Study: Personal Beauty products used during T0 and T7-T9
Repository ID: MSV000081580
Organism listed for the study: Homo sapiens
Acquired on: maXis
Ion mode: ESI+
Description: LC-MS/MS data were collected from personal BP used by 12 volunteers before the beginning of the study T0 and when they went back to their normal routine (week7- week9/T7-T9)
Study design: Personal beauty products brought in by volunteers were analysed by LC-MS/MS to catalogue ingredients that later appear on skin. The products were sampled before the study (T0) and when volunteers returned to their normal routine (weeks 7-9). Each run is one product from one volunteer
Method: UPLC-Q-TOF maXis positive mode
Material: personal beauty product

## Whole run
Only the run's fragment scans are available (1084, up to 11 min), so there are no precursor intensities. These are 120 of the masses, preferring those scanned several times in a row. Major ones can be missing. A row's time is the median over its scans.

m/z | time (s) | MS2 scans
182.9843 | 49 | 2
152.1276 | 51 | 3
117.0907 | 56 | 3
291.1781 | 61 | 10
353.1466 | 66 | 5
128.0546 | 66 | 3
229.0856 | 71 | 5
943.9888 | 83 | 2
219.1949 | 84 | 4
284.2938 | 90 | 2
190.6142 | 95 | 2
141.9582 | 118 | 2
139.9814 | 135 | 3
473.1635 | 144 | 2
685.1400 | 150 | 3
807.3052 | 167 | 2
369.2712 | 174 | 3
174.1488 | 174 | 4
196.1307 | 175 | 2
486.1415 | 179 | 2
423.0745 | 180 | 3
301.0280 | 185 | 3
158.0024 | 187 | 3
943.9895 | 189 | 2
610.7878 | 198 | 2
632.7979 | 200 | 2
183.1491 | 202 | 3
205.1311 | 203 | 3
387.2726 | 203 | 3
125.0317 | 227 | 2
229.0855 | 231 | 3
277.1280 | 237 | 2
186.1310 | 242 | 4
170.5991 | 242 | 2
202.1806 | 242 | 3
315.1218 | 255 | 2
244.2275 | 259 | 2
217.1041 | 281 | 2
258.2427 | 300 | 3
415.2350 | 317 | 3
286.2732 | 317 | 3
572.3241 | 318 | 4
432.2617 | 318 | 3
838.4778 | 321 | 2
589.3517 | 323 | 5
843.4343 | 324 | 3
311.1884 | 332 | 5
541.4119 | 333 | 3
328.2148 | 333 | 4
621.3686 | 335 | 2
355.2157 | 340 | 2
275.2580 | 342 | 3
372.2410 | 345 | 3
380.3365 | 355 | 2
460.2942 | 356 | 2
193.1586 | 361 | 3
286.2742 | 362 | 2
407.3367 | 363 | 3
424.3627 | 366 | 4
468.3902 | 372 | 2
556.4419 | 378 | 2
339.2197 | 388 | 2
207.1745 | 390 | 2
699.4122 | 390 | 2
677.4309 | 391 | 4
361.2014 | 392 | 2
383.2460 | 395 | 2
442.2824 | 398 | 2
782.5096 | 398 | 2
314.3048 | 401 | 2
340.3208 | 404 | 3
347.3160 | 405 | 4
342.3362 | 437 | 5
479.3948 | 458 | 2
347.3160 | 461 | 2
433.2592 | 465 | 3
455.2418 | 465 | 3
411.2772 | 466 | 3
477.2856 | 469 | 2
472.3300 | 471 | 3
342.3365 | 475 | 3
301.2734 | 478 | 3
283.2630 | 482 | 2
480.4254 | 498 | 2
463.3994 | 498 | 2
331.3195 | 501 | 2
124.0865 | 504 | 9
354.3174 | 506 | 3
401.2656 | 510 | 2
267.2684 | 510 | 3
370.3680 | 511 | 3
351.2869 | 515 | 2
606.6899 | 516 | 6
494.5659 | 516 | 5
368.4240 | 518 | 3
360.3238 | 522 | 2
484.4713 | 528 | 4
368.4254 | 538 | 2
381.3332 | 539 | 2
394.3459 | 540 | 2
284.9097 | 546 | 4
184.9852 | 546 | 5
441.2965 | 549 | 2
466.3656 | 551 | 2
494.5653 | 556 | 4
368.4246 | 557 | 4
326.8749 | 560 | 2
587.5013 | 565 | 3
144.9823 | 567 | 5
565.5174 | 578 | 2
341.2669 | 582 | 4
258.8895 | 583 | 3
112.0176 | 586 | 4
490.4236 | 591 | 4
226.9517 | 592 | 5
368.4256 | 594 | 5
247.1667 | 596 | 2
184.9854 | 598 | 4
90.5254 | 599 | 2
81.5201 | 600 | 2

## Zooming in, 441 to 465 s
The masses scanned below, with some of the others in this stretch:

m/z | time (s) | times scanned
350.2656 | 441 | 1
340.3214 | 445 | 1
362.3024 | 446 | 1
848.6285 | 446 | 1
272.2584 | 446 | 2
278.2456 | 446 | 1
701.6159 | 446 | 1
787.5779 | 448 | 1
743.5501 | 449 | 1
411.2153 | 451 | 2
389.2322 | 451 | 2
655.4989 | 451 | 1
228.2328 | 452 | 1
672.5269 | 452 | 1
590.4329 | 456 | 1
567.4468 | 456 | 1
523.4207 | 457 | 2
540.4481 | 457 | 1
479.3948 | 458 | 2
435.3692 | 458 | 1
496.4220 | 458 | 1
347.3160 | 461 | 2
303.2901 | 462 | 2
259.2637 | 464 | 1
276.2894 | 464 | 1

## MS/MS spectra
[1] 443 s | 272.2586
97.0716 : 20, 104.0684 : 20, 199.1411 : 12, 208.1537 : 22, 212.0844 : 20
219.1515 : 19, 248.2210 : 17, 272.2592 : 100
Tentative composition C16H34NO2+. Much of the strong signal is not assigned to this ion.

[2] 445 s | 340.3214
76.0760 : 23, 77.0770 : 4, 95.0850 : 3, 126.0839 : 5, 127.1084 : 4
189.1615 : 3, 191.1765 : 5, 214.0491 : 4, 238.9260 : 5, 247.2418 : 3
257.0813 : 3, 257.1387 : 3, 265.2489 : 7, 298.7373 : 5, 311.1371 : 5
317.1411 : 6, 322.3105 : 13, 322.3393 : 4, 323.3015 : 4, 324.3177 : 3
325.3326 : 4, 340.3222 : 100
Ion formula C21H42NO2+; adduct and structure open.

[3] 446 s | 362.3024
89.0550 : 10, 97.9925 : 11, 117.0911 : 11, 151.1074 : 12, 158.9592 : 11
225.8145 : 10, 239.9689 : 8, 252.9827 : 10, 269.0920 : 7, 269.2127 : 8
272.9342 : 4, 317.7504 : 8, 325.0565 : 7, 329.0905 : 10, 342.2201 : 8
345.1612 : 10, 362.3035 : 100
Ion formula C21H41NNaO2+; adduct and structure open. This ion alone may not settle the call.

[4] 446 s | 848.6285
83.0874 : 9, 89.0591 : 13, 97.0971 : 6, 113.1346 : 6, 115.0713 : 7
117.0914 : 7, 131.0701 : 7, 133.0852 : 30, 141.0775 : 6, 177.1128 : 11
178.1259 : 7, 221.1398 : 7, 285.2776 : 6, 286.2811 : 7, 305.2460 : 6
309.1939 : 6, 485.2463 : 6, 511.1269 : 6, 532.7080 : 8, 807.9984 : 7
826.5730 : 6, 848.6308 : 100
Small ions: 89.0591 C4H9O2+. Possible markers: 89.0591 (polyethylene glycol unit).

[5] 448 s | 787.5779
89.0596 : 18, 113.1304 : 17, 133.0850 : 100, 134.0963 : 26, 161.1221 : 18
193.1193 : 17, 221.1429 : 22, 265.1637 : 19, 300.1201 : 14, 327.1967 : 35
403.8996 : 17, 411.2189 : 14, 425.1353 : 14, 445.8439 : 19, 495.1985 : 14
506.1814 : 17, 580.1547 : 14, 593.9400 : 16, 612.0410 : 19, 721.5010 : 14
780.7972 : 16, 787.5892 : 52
Small ions: 134.0963 C9H12N+, 89.0596 C4H9O2+. Possible markers: 89.0596 (polyethylene glycol unit).

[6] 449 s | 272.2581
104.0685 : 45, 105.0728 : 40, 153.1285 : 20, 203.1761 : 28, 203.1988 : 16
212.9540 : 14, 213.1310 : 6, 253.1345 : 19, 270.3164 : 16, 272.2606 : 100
Tentative composition C16H34NO2+. Much of the strong signal is not assigned to this ion.

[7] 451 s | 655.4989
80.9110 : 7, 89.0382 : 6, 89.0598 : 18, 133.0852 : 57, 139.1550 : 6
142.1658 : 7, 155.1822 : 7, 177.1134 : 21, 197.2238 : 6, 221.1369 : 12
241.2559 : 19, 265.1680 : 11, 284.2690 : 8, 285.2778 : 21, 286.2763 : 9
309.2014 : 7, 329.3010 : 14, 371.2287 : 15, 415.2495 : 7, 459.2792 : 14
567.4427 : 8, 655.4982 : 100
C34H71O11+; most likely C34H70O11 as [M+H]+. No structure assigned. Class: Organooxygen compounds.
Peak assignments: 89.0382 C7H5+; 89.0598 C4H9O2+; 133.0852 C6H13O3+; 177.1134 C8H17O4+; 221.1369 C10H21O5+; 285.2778 C18H37O2+; 371.2287 C16H35O9+; 459.2792 C20H43O11+; 567.4427 C30H63O9+ (loss of C4H8O2); 655.4982 precursor
Chance of each structure for C34H70O11 [M+H]+: CCCCCCCCCCCCCCOCCOCCOCCOCCOCCOCCOCCOCCOCCOCCO, p=0.38; something else, p=0.62

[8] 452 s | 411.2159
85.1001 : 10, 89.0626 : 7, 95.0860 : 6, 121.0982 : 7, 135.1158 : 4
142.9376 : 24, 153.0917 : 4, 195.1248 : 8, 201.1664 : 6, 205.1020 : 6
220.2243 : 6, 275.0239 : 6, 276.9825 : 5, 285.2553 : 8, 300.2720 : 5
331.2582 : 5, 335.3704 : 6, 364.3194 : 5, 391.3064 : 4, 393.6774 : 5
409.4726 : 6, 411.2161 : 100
Precursor loses SO3 to 331.2582. Small ions: 95.0860 C7H11+, 85.1001 C6H13+.

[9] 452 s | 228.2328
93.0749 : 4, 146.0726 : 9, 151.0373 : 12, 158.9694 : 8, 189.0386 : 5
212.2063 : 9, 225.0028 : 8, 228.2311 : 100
Tentative composition C14H30NO+. This scan alone may not settle the call.

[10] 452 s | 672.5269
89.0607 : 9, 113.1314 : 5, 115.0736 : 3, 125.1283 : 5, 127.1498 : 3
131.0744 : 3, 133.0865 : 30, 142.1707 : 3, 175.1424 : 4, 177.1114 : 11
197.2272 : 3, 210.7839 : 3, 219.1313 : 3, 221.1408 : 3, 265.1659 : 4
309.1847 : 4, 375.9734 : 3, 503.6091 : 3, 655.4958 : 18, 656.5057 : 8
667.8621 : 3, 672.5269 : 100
Elutes with scan 7, and together they fit one molecule, C34H70O11, as [M+H]+ there and [M+NH4]+ here. So this ion is probably C34H74NO11+.
Peak assignments: 89.0607 C4H9O2+; 113.1314 C8H17+; 133.0865 C6H13O3+; 177.1114 C8H17O4+; 197.2272 C14H29+; 265.1659 C12H25O6+; 309.1847 C21H25O2+; 655.4958 C34H71O11+ (loss of NH3); 672.5269 precursor
Chance of each structure for C34H70O11 [M+NH4]+: CCCCCCCCCCCCCCOCCOCCOCCOCCOCCOCCOCCOCCOCCOCCO, p=0.29; CCCCCCCCOCCOCCOCCOCCOCCOCCOCCOCCOCCOCCOCCCCCC, p=0.03; something else, p=0.68

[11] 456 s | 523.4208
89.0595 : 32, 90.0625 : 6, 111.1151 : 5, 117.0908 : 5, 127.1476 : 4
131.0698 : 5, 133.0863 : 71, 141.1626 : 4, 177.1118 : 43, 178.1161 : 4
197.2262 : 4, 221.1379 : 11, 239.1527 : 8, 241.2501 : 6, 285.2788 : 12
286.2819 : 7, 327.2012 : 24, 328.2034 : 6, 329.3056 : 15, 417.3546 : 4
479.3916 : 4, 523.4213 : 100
C28H59O8+; most likely C28H58O8 as [M+H]+. No structure assigned. Class: Organooxygen compounds.
Peak assignments: 117.0908 C6H13O2+; 127.1476 C9H19+; 131.0698 C6H11O3+; 141.1626 C10H21+; 197.2262 C14H29+; 285.2788 C18H37O2+; 327.2012 C14H31O8+; 329.3056 C20H41O3+; 417.3546 C24H49O5+; 479.3916 C26H55O7+ (loss of C2H4O); 523.4213 precursor
Chance of each structure for C28H58O8 [M+H]+: CCCCCCCCCCCCCCOCCOCCOCCOCCOCCOCCOCCO, p=0.45; something else, p=0.55

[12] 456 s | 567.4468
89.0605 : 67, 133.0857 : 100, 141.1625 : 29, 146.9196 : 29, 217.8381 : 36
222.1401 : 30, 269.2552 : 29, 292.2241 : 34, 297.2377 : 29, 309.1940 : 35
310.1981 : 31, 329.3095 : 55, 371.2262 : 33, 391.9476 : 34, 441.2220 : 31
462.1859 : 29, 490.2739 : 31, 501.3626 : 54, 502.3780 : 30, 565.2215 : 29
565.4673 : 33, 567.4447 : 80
Tentative composition C30H63O9+. Much of the strong signal is not assigned to this ion.

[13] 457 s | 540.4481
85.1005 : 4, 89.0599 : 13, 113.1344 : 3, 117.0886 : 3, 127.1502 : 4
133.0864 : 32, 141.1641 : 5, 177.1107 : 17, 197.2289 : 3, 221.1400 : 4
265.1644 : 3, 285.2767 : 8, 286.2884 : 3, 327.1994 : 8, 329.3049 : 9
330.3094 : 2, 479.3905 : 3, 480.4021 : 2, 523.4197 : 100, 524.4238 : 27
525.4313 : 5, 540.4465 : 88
Comes out with scan 11, and together they fit one molecule, C28H58O8, as [M+H]+ there and [M+NH4]+ here. [M+NH4]+ of C28H58O8; a weak lead is CCCCCCCCCCCCCCOCCOCCOCCOCCOCCOCCOCCO or something close to it.
Peak assignments: 141.1641 C10H21+; 285.2767 C18H37O2+; 327.1994 C14H31O8+; 523.4197 C28H59O8+ (loss of NH3); 540.4465 precursor

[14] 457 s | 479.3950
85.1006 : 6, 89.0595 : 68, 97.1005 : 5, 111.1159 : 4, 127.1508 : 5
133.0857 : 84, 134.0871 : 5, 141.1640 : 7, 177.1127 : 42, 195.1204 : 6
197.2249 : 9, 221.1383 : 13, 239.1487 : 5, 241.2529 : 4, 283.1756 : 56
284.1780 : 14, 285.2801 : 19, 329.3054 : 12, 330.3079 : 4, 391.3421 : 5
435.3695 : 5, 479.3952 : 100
[M+H]+ of C26H54O7; a weak lead is 3,6,9,12,15,18-Hexaoxadotriacontan-1-ol, CCCCCCCCCCCCCCOCCOCCOCCOCCOCCOCCO or something close to it. Class: Organooxygen compounds.
Peak assignments: 85.1006 C6H13+; 97.1005 C7H13+; 111.1159 C8H15+; 141.1640 C10H21+; 197.2249 C14H29+; 239.1487 C10H23O6+; 241.2529 C16H33O+; 283.1756 C12H27O7+; 285.2801 C18H37O2+; 329.3054 C20H41O3+; 391.3421 C22H47O5+ (loss of C4H8O2); 435.3695 C24H51O6+ (loss of C2H4O); 479.3952 precursor
Chance of each structure for C26H54O7 [M+H]+: 3,6,9,12,15,18-Hexaoxadotriacontan-1-ol, CCCCCCCCCCCCCCOCCOCCOCCOCCOCCOCCO, p=0.29; something else, p=0.71

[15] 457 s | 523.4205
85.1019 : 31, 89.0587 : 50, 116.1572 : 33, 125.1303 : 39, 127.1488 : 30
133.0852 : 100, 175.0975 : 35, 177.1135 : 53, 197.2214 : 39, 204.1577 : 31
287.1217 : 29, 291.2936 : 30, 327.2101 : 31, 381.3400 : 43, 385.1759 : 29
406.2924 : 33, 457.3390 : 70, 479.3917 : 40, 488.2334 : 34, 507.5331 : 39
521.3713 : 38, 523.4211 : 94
Elutes with scan 13, and the two masses fit one molecule, C28H58O8, as [M+NH4]+ there and [M+H]+ here. So this ion is probably C28H59O8+.

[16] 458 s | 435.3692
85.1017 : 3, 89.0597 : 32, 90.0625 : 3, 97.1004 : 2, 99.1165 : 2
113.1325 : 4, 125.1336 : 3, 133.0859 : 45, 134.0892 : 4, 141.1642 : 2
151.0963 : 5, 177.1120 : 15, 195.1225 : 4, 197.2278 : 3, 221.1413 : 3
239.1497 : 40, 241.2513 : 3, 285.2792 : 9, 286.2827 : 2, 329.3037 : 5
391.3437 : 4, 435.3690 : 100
Ion formula C24H51O6+; adduct and structure open. Class: Organooxygen compounds.
Peak assignments: 85.1017 C6H13+; 97.1004 C7H13+; 99.1165 C7H15+; 113.1325 C8H17+; 125.1336 C9H17+; 141.1642 C10H21+; 151.0963 C6H15O4+; 195.1225 C8H19O5+; 197.2278 C14H29+; 239.1497 C10H23O6+; 241.2513 C16H33O+; 285.2792 C18H37O2+; 329.3037 C20H41O3+; 391.3437 C22H47O5+ (loss of C2H4O); 435.3690 precursor

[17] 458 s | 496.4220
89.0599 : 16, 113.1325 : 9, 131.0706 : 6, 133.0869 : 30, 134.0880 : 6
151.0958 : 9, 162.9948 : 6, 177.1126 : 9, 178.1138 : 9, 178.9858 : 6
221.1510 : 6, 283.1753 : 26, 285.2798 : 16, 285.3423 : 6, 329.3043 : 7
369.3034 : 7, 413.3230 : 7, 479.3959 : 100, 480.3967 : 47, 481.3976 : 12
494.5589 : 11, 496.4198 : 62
Comes out with scan 14, and the two masses fit one molecule, C26H54O7, as [M+H]+ there and [M+NH4]+ here. [M+NH4]+ of C26H54O7; a weak lead is 3,6,9,12,15,18-Hexaoxadotriacontan-1-ol, CCCCCCCCCCCCCCOCCOCCOCCOCCOCCOCCO or something close to it. Class: Organooxygen compounds.
Peak assignments: 113.1325 C8H17+; 131.0706 C6H11O3+; 151.0958 C6H15O4+; 283.1753 C12H27O7+; 479.3959 C26H55O7+ (loss of NH3); 496.4198 precursor

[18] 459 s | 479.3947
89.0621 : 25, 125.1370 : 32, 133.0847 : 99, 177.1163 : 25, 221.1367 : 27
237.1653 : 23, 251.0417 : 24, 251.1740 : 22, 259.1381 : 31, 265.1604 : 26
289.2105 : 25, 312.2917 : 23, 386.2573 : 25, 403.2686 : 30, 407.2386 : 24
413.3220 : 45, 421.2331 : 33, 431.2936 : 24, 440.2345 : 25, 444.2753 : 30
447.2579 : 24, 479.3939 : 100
Tentative composition C26H55O7+. Much of the strong signal is not assigned to this ion.

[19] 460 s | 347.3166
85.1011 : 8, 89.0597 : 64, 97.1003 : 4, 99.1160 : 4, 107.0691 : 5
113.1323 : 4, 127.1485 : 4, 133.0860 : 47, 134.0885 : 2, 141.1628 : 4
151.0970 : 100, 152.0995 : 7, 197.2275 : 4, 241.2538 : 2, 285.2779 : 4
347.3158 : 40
[M+H]+ of C20H42O4; a weak lead is 2-[2-(2-tetradecoxyethoxy)ethoxy]ethanol, CCCCCCCCCCCCCCOCCOCCOCCO or something close to it. Class: Organooxygen compounds.
Peak assignments: 85.1011 C6H13+; 107.0691 C4H11O3+; 113.1323 C8H17+; 151.0970 C6H15O4+; 347.3158 precursor
Chance of each structure for C20H42O4 [M+H]+: 2-[2-(2-tetradecoxyethoxy)ethoxy]ethanol, CCCCCCCCCCCCCCOCCOCCOCCO, p=0.42; something else, p=0.58

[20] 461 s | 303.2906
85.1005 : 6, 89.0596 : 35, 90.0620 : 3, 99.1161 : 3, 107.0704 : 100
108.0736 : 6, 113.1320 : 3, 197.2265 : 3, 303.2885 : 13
[M+H]+ of C18H38O3; a weak lead is 2-(2-tetradecoxyethoxy)ethanol, CCCCCCCCCCCCCCOCCOCCO or something close to it.
Peak assignments: 85.1005 C6H13+; 107.0704 C4H11O3+; 303.2885 precursor

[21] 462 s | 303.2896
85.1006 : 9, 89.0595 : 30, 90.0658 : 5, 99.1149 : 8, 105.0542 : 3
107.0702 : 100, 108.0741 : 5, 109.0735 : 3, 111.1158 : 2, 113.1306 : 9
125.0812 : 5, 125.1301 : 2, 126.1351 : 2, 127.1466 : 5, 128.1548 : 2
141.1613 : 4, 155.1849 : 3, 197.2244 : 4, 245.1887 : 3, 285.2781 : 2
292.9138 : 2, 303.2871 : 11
[M+H]+ of C18H38O3; a weak lead is 2-(2-tetradecoxyethoxy)ethanol, CCCCCCCCCCCCCCOCCOCCO or something close to it.
Peak assignments: 85.1006 C6H13+; 107.0702 C4H11O3+; 127.1466 C9H19+; 303.2871 precursor

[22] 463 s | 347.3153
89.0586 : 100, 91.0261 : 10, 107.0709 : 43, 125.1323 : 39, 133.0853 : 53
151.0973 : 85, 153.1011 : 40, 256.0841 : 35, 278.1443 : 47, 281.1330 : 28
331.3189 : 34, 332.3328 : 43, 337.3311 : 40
C20H43O4+; most likely C20H42O4 as [M+H]+. No structure assigned.
Peak assignments: 107.0709 C4H11O3+; 125.1323 C9H17+; 151.0973 C6H15O4+
Chance of each structure for C20H42O4 [M+H]+: 2-[2-(2-tetradecoxyethoxy)ethoxy]ethanol, CCCCCCCCCCCCCCOCCOCCOCCO, p=0.46; 1-[2-[2-(2-heptoxyethoxy)ethoxy]ethoxy]heptane, CCCCCCCOCCOCCOCCOCCCCCCC, p=0.03; something else, p=0.51

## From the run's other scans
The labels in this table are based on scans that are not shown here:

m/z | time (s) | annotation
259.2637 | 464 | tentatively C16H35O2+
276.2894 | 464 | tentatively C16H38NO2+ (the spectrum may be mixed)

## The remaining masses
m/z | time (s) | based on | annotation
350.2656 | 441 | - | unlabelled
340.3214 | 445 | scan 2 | probably C21H42NO2+
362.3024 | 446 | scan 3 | probably C21H41NNaO2+
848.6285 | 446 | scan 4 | unlabelled
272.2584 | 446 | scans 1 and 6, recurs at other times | tentatively C16H34NO2+ (the spectrum may be mixed) (perhaps background, or a peak's tail)
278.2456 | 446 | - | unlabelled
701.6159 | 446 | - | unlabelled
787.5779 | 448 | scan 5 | unlabelled
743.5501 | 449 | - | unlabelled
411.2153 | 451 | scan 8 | unlabelled
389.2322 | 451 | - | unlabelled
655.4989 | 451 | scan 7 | probably C34H70O11 [M+H]+
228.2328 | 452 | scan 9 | tentatively C14H30NO+
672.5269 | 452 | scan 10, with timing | probably [M+NH4]+ of the molecule that gives 655.4989 (C34H70O11)
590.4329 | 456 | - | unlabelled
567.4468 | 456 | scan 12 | tentatively C30H63O9+ (the spectrum may be mixed)
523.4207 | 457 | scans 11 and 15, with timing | probably [M+H]+ of the molecule that gives 540.4481 (tentatively CCCCCCCCCCCCCCOCCOCCOCCOCCOCCOCCOCCO or an isomer), usually a lab contaminant
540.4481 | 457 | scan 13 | tentatively CCCCCCCCCCCCCCOCCOCCOCCOCCOCCOCCOCCO or an isomer, C28H58O8 [M+NH4]+, usually a lab contaminant
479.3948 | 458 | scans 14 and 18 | tentatively 3,6,9,12,15,18-Hexaoxadotriacontan-1-ol or an isomer, C26H54O7 [M+H]+, usually a lab contaminant
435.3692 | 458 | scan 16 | C24H51O6+
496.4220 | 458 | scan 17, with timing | probably [M+NH4]+ of the molecule that gives 479.3948 (tentatively 3,6,9,12,15,18-Hexaoxadotriacontan-1-ol or an isomer), usually a lab contaminant
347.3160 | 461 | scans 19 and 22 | tentatively 2-[2-(2-tetradecoxyethoxy)ethoxy]ethanol or an isomer, C20H42O4 [M+H]+, usually a lab contaminant
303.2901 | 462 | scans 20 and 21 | tentatively 2-(2-tetradecoxyethoxy)ethanol or an isomer, C18H38O3 [M+H]+, usually a lab contaminant

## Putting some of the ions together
- At 451 s, 2 masses probably come from one molecule, C34H70O11: 655.4989 [M+H]+ and 672.5269 [M+NH4]+.
- At 457 s, 2 masses probably come from one molecule, tentatively CCCCCCCCCCCCCCOCCOCCOCCOCCOCCOCCOCCO or an isomer (C28H58O8), usually a lab contaminant: 540.4481 [M+NH4]+ and 523.4207 [M+H]+.
- At 458 s, 2 masses probably come from one molecule, tentatively 3,6,9,12,15,18-Hexaoxadotriacontan-1-ol or an isomer (C26H54O7), usually a lab contaminant: 479.3948 [M+H]+ and 496.4220 [M+NH4]+.